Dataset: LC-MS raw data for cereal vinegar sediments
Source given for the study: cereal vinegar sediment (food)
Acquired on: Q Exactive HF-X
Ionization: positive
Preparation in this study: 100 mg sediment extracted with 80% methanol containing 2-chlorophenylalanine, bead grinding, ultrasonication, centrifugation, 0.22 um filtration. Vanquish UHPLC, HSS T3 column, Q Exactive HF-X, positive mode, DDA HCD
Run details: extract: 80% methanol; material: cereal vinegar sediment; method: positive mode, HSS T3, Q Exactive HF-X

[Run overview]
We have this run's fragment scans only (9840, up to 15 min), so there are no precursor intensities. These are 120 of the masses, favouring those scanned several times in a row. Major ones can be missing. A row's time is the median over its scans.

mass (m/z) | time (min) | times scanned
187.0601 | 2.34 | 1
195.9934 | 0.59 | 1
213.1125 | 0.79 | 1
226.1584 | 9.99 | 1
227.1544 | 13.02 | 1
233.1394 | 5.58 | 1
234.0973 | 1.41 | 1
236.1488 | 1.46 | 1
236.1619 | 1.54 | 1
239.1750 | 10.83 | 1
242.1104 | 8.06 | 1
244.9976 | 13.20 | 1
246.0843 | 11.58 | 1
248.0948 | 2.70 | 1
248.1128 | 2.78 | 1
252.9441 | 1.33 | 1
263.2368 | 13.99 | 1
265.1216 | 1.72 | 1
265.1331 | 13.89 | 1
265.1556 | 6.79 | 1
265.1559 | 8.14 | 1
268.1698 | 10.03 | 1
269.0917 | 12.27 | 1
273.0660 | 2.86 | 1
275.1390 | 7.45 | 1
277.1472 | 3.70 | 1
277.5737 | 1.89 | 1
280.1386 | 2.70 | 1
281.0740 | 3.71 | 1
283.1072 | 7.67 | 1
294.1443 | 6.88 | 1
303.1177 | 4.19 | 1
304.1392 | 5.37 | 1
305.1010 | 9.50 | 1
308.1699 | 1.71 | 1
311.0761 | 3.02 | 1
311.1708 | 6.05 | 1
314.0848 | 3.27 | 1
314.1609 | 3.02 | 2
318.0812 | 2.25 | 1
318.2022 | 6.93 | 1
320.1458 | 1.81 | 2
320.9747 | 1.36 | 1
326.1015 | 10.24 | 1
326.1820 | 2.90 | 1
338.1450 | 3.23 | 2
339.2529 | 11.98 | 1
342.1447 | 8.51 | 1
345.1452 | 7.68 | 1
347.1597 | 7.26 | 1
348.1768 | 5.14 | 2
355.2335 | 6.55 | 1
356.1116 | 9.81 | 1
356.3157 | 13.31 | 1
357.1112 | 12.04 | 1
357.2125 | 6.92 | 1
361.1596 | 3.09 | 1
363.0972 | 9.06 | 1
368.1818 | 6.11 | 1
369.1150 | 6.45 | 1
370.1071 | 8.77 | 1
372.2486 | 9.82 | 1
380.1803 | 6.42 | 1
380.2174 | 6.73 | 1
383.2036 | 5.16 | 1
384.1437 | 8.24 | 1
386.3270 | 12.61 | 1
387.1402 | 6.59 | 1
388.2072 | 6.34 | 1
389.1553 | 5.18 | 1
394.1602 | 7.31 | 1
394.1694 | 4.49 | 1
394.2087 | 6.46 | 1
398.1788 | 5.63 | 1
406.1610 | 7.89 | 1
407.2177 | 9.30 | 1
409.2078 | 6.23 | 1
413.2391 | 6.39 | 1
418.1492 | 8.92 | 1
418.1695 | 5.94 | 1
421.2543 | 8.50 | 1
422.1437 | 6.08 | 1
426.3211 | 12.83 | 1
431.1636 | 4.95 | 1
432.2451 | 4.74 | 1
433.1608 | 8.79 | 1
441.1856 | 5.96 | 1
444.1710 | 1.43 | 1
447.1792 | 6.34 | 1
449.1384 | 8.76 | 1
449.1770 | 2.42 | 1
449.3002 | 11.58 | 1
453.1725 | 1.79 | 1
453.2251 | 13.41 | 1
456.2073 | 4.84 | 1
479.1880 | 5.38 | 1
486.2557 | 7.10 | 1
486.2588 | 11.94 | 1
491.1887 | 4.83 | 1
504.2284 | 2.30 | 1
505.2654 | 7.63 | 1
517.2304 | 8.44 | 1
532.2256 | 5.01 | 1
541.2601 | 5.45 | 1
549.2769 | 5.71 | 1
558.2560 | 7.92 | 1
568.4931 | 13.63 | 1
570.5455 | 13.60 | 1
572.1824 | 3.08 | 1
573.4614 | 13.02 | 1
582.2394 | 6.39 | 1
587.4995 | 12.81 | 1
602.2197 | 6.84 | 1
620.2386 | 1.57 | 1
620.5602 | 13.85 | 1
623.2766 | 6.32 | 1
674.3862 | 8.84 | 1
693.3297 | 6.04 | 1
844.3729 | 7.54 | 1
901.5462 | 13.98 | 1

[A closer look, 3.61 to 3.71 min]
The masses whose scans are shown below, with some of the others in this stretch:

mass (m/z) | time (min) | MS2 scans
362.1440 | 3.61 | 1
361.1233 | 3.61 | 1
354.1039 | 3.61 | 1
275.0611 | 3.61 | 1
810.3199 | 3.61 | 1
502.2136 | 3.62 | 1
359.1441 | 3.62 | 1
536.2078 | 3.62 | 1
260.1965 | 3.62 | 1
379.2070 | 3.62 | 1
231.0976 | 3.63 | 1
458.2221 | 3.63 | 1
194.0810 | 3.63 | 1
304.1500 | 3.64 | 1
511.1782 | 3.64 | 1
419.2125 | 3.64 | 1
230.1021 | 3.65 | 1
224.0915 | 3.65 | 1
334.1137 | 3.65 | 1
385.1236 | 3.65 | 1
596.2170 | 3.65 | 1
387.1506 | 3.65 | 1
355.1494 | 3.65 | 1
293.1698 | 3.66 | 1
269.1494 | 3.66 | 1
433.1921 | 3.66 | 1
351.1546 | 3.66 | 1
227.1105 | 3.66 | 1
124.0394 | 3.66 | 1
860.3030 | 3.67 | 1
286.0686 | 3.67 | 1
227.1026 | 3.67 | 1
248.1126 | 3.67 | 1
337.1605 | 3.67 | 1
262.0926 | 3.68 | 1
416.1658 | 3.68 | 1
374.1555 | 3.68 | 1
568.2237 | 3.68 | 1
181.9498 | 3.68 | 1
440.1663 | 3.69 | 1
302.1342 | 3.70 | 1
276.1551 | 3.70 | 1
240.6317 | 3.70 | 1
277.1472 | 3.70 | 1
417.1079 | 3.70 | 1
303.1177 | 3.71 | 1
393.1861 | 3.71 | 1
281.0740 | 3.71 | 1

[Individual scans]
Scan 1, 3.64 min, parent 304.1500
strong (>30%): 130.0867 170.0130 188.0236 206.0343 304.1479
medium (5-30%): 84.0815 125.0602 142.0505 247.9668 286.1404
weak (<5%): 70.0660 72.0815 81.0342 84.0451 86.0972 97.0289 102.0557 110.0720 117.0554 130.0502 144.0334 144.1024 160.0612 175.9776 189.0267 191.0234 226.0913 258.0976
Best ion formula, uncertain: C12H22N3O6+. This spectrum alone may not be enough to confirm it. Much of the strong signal is not assigned to this ion.

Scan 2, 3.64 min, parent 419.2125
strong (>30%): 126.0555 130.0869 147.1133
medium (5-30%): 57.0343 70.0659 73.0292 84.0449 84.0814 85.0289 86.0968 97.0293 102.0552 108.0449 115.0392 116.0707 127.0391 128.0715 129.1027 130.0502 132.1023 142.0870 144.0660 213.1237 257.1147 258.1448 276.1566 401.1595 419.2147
C17H31N4O8+; most likely C17H30N4O8 as [M+H]+. No structure assigned.
Fragment ions: 419.2147 C17H31N4O8+ (precursor); 276.1566 C11H22N3O5+; 257.1147 C11H17N2O5+; 213.1237 C10H17N2O3+; 147.1133 C6H15N2O2+; 144.0660 C6H10NO3+; 142.0870 C7H12NO2+; 132.1023 C6H14NO2+; 130.0869 C6H12NO2+; 130.0502 C5H8NO3+; 129.1027 C6H13N2O+; 128.0715 C6H10NO2+; 127.0391 C6H7O3+; 126.0555 C6H8NO2+; 116.0707 C5H10NO2+; 115.0392 C5H7O3+; 108.0449 C6H6NO+; 102.0552 C4H8NO2+; 97.0293 C5H5O2+; 86.0968 C5H12N+; 85.0289 C4H5O2+; 84.0814 C5H10N+; 84.0449 C4H6NO+; 73.0292 C3H5O2+; 70.0659 C4H8N+; 57.0343 C3H5O+

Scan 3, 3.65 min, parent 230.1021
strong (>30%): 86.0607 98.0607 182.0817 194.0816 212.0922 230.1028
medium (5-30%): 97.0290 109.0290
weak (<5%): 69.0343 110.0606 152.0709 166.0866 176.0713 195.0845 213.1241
The ion is C10H16NO5+.
Fragment ions: 230.1028 C10H16NO5+ (precursor); 212.0922 C10H14NO4+; 194.0816 C10H12NO3+; 182.0817 C9H12NO3+; 152.0709 C8H10NO2+; 109.0290 C6H5O2+; 98.0607 C5H8NO+; 97.0290 C5H5O2+; 86.0607 C4H8NO+

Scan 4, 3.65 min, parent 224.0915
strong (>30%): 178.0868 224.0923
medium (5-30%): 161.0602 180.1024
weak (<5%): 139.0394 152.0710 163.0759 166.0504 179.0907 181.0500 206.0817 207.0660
The ion is C11H14NO4+.
Fragment ions: 224.0923 C11H14NO4+ (precursor); 181.0500 C9H9O4+; 180.1024 C10H14NO2+; 178.0868 C10H12NO2+; 161.0602 C10H9O2+; 152.0710 C8H10NO2+

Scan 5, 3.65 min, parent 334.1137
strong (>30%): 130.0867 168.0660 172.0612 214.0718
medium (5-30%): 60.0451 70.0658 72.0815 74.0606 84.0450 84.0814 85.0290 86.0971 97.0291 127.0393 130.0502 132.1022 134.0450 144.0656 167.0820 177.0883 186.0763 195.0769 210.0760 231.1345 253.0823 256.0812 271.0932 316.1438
Tentative formulas, best first: C13H20NO9+, score 0.76. Under C13H20NO9+: peaks explained: 214.0718 C9H12NO5+, 186.0763 C8H12NO4+, 172.0612 C7H10NO4+, 168.0660 C8H10NO3+, 144.0656 C6H10NO3+, 134.0450 C4H8NO4+, 132.1022 C6H14NO2+, 130.0867 C6H12NO2+, 130.0502 C5H8NO3+, 127.0393 C6H7O3+, 97.0291 C5H5O2+, 86.0971 C5H12N+, 85.0290 C4H5O2+, 84.0814 C5H10N+, 84.0450 C4H6NO+, 74.0606 C3H8NO+, 72.0815 C4H10N+, 70.0658 C4H8N+, 60.0451 C2H6NO+. Precursor loses C6H10O5 to 172.0612.

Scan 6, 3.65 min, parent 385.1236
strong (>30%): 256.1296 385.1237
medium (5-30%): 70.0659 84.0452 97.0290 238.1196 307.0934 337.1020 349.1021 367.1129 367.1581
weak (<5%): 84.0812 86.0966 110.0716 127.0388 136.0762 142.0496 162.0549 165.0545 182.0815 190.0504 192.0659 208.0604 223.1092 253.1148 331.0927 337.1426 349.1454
Precursor loses 3 H2O to 331.0927. Low-mass fragments fit 136.0762 C8H10NO+, 110.0716 C5H8N3+, 97.0290 C5H5O2+, 86.0966 C5H12N+, 84.0812 C5H10N+, 84.0452 C4H6NO+, 70.0659 C4H8N+.

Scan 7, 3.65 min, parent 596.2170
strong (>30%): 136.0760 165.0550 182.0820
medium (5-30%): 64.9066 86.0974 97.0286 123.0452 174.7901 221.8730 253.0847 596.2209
Low-mass fragments fit 136.0760 C8H10NO+, 97.0286 C5H5O2+. Often a marker: 136.0760 (tyrosine immonium); isomers are possible.

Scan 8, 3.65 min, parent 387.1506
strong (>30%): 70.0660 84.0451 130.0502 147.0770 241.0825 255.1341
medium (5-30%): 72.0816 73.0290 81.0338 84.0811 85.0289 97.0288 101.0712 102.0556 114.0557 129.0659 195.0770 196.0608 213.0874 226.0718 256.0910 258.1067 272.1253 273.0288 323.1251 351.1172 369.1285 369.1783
C15H23N4O8+; most likely C15H22N4O8 as [M+H]+. No structure assigned.
Fragment ions: 272.1253 C11H18N3O5+; 241.0825 C10H13N2O5+; 226.0718 C10H12NO5+; 213.0874 C9H13N2O4+; 196.0608 C9H10NO4+; 195.0770 C9H11N2O3+; 147.0770 C5H11N2O3+; 130.0502 C5H8NO3+; 129.0659 C5H9N2O2+; 114.0557 C5H8NO2+; 102.0556 C4H8NO2+; 101.0712 C4H9N2O+; 97.0288 C5H5O2+; 85.0289 C4H5O2+; 84.0811 C5H10N+; 84.0451 C4H6NO+; 81.0338 C5H5O+; 73.0290 C3H5O2+; 72.0816 C4H10N+; 70.0660 C4H8N+

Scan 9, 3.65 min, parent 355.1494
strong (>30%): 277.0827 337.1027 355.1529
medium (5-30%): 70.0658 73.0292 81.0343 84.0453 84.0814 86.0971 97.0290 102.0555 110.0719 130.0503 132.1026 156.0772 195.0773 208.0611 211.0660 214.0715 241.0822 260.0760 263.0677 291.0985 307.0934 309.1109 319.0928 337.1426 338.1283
Best ion formula, uncertain: C16H23N2O7+. This scan alone may not settle the call.
Fragment ions: 355.1529 C16H23N2O7+ (precursor); 307.0934 C14H15N2O6+; 291.0985 C14H15N2O5+; 277.0827 C13H13N2O5+; 241.0822 C10H13N2O5+; 214.0715 C9H12NO5+; 208.0611 C10H10NO4+; 195.0773 C9H11N2O3+; 132.1026 C6H14NO2+; 130.0503 C5H8NO3+; 102.0555 C4H8NO2+; 97.0290 C5H5O2+; 86.0971 C5H12N+; 84.0814 C5H10N+; 84.0453 C4H6NO+; 81.0343 C5H5O+; 73.0292 C3H5O2+; 70.0658 C4H8N+

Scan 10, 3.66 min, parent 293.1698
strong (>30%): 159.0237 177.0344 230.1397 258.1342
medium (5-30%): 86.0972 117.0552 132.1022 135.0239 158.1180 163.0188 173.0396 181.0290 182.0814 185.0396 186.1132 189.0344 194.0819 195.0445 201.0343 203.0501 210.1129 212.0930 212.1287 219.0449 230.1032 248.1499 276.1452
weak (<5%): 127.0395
C12H25N2O6+; most likely C12H21NO6 as [M+NH4]+. No structure assigned.

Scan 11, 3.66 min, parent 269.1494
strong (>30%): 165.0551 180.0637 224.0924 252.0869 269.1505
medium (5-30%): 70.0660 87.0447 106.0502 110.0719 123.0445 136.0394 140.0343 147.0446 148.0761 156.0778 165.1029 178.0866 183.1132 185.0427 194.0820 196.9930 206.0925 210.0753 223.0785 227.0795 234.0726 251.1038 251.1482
Best ion formula, uncertain: C13H21N2O4+.
Fragment ions: 269.1505 C13H21N2O4+ (precursor); 224.0924 C11H14NO4+; 194.0820 C10H12NO3+; 183.1132 C9H15N2O2+; 178.0866 C10H12NO2+; 165.1029 C9H13N2O+; 165.0551 C9H9O3+; 148.0761 C9H10NO+; 147.0446 C9H7O2+; 140.0343 C6H6NO3+; 136.0394 C7H6NO2+; 123.0445 C7H7O2+; 106.0502 C3H8NO3+; 87.0447 C4H7O2+; 70.0660 C4H8N+

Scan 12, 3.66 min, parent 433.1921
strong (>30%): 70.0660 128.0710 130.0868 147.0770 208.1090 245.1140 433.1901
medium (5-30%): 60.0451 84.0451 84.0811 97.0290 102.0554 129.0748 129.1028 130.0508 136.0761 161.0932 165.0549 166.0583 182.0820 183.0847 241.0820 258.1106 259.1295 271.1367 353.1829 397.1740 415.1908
Low-mass fragments fit 161.0932 C6H13N2O3+, 147.0770 C5H11N2O3+, 136.0761 C8H10NO+, 130.0868 C6H12NO2+, 130.0508 C5H8NO3+, 129.1028 C6H13N2O+, 128.0710 C6H10NO2+, 102.0554 C4H8NO2+, 97.0290 C5H5O2+, 84.0811 C5H10N+, 84.0451 C4H6NO+, 70.0660 C4H8N+, 60.0451 C2H6NO+. Often a marker: 70.0660 (proline immonium); isomers are possible.

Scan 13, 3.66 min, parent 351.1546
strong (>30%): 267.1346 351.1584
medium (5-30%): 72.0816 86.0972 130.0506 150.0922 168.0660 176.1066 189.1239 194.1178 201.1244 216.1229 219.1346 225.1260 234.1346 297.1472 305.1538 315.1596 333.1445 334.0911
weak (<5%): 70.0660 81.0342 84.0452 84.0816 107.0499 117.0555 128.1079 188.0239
Tentative formulas, best first: C17H23N2O6+, score 0.82. The first would be C17H22N2O6 as [M+H]+. Under C17H23N2O6+: assigned product ions: 267.1346 C13H19N2O4+, 219.1346 C9H19N2O4+, 201.1244 C9H17N2O3+, 194.1178 C11H16NO2+, 189.1239 C8H17N2O3+, 168.0660 C8H10NO3+, 150.0922 C9H12NO+, 130.0506 C5H8NO3+, 128.1079 C7H14NO+, 117.0555 C5H9O3+, 107.0499 C7H7O+, 86.0972 C5H12N+, 84.0816 C5H10N+, 84.0452 C4H6NO+, 81.0342 C5H5O+, 72.0816 C4H10N+, 70.0660 C4H8N+. Precursor loses H2O to 333.1445.

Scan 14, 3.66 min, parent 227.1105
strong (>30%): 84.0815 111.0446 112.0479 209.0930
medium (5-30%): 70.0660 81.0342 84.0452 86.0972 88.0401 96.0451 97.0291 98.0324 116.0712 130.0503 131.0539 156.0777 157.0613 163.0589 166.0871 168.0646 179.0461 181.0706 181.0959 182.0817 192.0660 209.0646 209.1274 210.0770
Precursor loses C2H6O to 181.0706. Low-mass fragments fit 130.0503 C5H8NO3+, 116.0712 C5H10NO2+, 111.0446 C6H7O2+, 97.0291 C5H5O2+, 88.0401 C3H6NO2+, 84.0452 C4H6NO+, 81.0342 C5H5O+, 70.0660 C4H8N+. Often a marker: 84.0452 (glutamate or glutamine fragment), 70.0660 (proline immonium); isomers are possible.

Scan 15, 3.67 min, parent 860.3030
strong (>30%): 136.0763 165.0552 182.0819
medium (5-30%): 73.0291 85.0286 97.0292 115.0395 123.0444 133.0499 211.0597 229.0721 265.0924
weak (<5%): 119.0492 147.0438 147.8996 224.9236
Low-mass fragments fit 136.0763 C8H10NO+, 123.0444 C7H7O2+, 115.0395 C5H7O3+, 97.0292 C5H5O2+, 85.0286 C4H5O2+, 73.0291 C3H5O2+. Often a marker: 136.0763 (tyrosine immonium); isomers are possible.

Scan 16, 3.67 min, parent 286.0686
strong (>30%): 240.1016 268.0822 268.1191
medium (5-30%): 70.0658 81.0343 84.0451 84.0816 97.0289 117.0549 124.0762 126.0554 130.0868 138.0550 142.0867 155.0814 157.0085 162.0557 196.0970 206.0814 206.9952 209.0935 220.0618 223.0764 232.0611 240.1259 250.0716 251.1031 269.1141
The ion is C10H17KNO6+. This ion alone may not settle the call.

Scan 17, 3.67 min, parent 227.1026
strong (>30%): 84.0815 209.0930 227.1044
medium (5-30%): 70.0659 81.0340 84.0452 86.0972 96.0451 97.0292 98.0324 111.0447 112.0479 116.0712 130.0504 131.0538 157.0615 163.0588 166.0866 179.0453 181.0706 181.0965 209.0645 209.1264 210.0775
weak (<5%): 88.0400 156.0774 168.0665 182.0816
C10H15N2O4+; most likely C10H14N2O4 as [M+H]+. No structure assigned. Class: Carboxylic acids and derivatives.
Fragment ions: 227.1044 C10H15N2O4+ (precursor); 210.0775 C10H12NO4+; 209.0930 C10H13N2O3+; 182.0816 C9H12NO3+; 179.0453 C8H7N2O3+; 168.0665 C8H10NO3+; 166.0866 C9H12NO2+; 157.0615 C6H9N2O3+; 130.0504 C5H8NO3+; 116.0712 C5H10NO2+; 111.0447 C6H7O2+; 97.0292 C5H5O2+; 96.0451 C5H6NO+; 88.0400 C3H6NO2+; 86.0972 C5H12N+; 84.0815 C5H10N+; 84.0452 C4H6NO+; 81.0340 C5H5O+; 70.0659 C4H8N+

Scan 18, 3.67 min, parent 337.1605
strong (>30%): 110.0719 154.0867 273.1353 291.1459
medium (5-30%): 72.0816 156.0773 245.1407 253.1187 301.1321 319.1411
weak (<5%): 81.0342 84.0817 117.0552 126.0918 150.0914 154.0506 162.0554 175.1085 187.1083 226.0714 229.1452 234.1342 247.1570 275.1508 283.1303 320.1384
C13H25N2O8+; most likely C13H24N2O8 as [M+H]+. No structure assigned.

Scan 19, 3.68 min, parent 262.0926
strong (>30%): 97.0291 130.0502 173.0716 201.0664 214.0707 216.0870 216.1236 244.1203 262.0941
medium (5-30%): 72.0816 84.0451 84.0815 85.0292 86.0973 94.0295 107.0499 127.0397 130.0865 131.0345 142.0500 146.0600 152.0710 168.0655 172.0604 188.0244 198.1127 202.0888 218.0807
Best ion formula, uncertain: C10H16NO7+. This scan alone may not settle the call.
Fragment ions: 262.0941 C10H16NO7+ (precursor); 216.0870 C9H14NO5+; 172.0604 C7H10NO4+; 168.0655 C8H10NO3+; 152.0710 C8H10NO2+; 146.0600 C9H8NO+; 142.0500 C6H8NO3+; 131.0345 C5H7O4+; 130.0865 C6H12NO2+; 130.0502 C5H8NO3+; 127.0397 C6H7O3+; 107.0499 C7H7O+; 97.0291 C5H5O2+; 94.0295 C5H4NO+; 86.0973 C5H12N+; 85.0292 C4H5O2+; 84.0815 C5H10N+; 84.0451 C4H6NO+; 72.0816 C4H10N+

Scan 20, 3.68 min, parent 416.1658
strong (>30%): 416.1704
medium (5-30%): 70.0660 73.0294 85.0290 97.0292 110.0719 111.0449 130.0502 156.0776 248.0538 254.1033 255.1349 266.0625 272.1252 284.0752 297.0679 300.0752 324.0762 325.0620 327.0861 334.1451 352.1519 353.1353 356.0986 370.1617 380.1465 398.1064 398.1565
Precursor loses H2O to 398.1565, 2 H2O to 380.1465, CH2O2 to 370.1617, CH2O2 + H2O to 352.1519. Low-mass fragments fit 156.0776 C6H10N3O2+, 130.0502 C5H8NO3+, 111.0449 C6H7O2+, 110.0719 C5H8N3+, 97.0292 C5H5O2+, 85.0290 C4H5O2+. Often a marker: 110.0719 (histidine immonium); isomers are possible.

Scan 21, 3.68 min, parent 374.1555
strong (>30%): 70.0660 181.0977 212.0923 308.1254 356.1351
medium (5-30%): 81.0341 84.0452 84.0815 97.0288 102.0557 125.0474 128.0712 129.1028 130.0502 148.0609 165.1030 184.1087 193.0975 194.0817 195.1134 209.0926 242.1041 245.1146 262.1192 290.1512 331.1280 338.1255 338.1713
Precursor loses C5H7NO3 to 245.1146. Low-mass fragments fit 165.1030 C9H13N2O+, 148.0609 C5H10NO4+, 130.0502 C5H8NO3+, 129.1028 C6H13N2O+, 128.0712 C6H10NO2+, 102.0557 C4H8NO2+, 97.0288 C5H5O2+, 84.0815 C5H10N+, 84.0452 C4H6NO+, 81.0341 C5H5O+, 70.0660 C4H8N+. Often a marker: 70.0660 (proline immonium); isomers are possible.

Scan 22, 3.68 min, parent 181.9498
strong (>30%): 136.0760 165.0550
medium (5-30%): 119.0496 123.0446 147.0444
Not annotated.

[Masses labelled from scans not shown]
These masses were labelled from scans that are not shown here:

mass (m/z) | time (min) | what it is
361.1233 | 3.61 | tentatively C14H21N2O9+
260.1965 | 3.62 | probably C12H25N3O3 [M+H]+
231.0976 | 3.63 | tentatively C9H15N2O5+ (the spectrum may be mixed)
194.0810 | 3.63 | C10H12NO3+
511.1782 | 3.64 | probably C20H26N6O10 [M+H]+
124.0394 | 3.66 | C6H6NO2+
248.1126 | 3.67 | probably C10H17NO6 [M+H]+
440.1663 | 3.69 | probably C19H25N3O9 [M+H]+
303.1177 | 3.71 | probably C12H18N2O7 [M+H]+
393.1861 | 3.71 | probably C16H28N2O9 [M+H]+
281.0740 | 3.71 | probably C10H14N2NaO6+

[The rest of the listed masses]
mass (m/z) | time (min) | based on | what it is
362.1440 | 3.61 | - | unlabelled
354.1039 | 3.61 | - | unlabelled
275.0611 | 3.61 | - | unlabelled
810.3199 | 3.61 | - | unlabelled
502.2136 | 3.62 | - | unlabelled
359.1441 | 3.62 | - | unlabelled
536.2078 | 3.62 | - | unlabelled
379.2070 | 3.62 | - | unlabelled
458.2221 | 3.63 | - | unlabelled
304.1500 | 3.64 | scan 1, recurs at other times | tentatively C12H22N3O6+ (the spectrum may be mixed) (perhaps background, or a peak's tail)
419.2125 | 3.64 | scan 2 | probably C17H30N4O8 [M+H]+
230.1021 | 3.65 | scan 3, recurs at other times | C10H16NO5+ (perhaps background, or a peak's tail)
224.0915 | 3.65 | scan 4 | C11H14NO4+
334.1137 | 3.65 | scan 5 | unlabelled
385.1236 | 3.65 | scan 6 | unlabelled
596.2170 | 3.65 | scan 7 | unlabelled
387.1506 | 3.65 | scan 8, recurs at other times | probably C15H22N4O8 [M+H]+ (perhaps background, or a peak's tail)
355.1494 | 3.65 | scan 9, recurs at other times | tentatively C16H23N2O7+ (perhaps background, or a peak's tail)
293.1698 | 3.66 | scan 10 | probably C12H21NO6 [M+NH4]+
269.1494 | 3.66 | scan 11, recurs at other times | tentatively C13H21N2O4+ (perhaps background, or a peak's tail)
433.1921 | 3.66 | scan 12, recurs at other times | unlabelled (perhaps background, or a peak's tail)
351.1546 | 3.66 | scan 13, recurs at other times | unlabelled (perhaps background, or a peak's tail)
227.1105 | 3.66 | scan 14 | unlabelled
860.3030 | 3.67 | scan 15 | unlabelled
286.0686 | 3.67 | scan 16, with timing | probably [M+K]+ of the molecule that gives 248.1126 (C10H17NO6)
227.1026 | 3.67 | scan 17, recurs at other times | probably C10H14N2O4 [M+H]+ (perhaps background, or a peak's tail)
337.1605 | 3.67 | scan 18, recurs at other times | probably C13H24N2O8 [M+H]+ (perhaps background, or a peak's tail)
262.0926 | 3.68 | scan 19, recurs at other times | tentatively C10H16NO7+ (perhaps background, or a peak's tail)
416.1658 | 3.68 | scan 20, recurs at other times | unlabelled (perhaps background, or a peak's tail)
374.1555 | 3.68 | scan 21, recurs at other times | unlabelled (perhaps background, or a peak's tail)
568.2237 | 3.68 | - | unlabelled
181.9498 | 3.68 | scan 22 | unlabelled
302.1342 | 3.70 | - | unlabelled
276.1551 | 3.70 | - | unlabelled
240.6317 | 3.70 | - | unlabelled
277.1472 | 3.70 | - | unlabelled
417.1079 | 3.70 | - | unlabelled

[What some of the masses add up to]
- At 3.67 min, 2 masses probably come from one molecule, C10H17NO6: 248.1126 [M+H]+ and 286.0686 [M+K]+.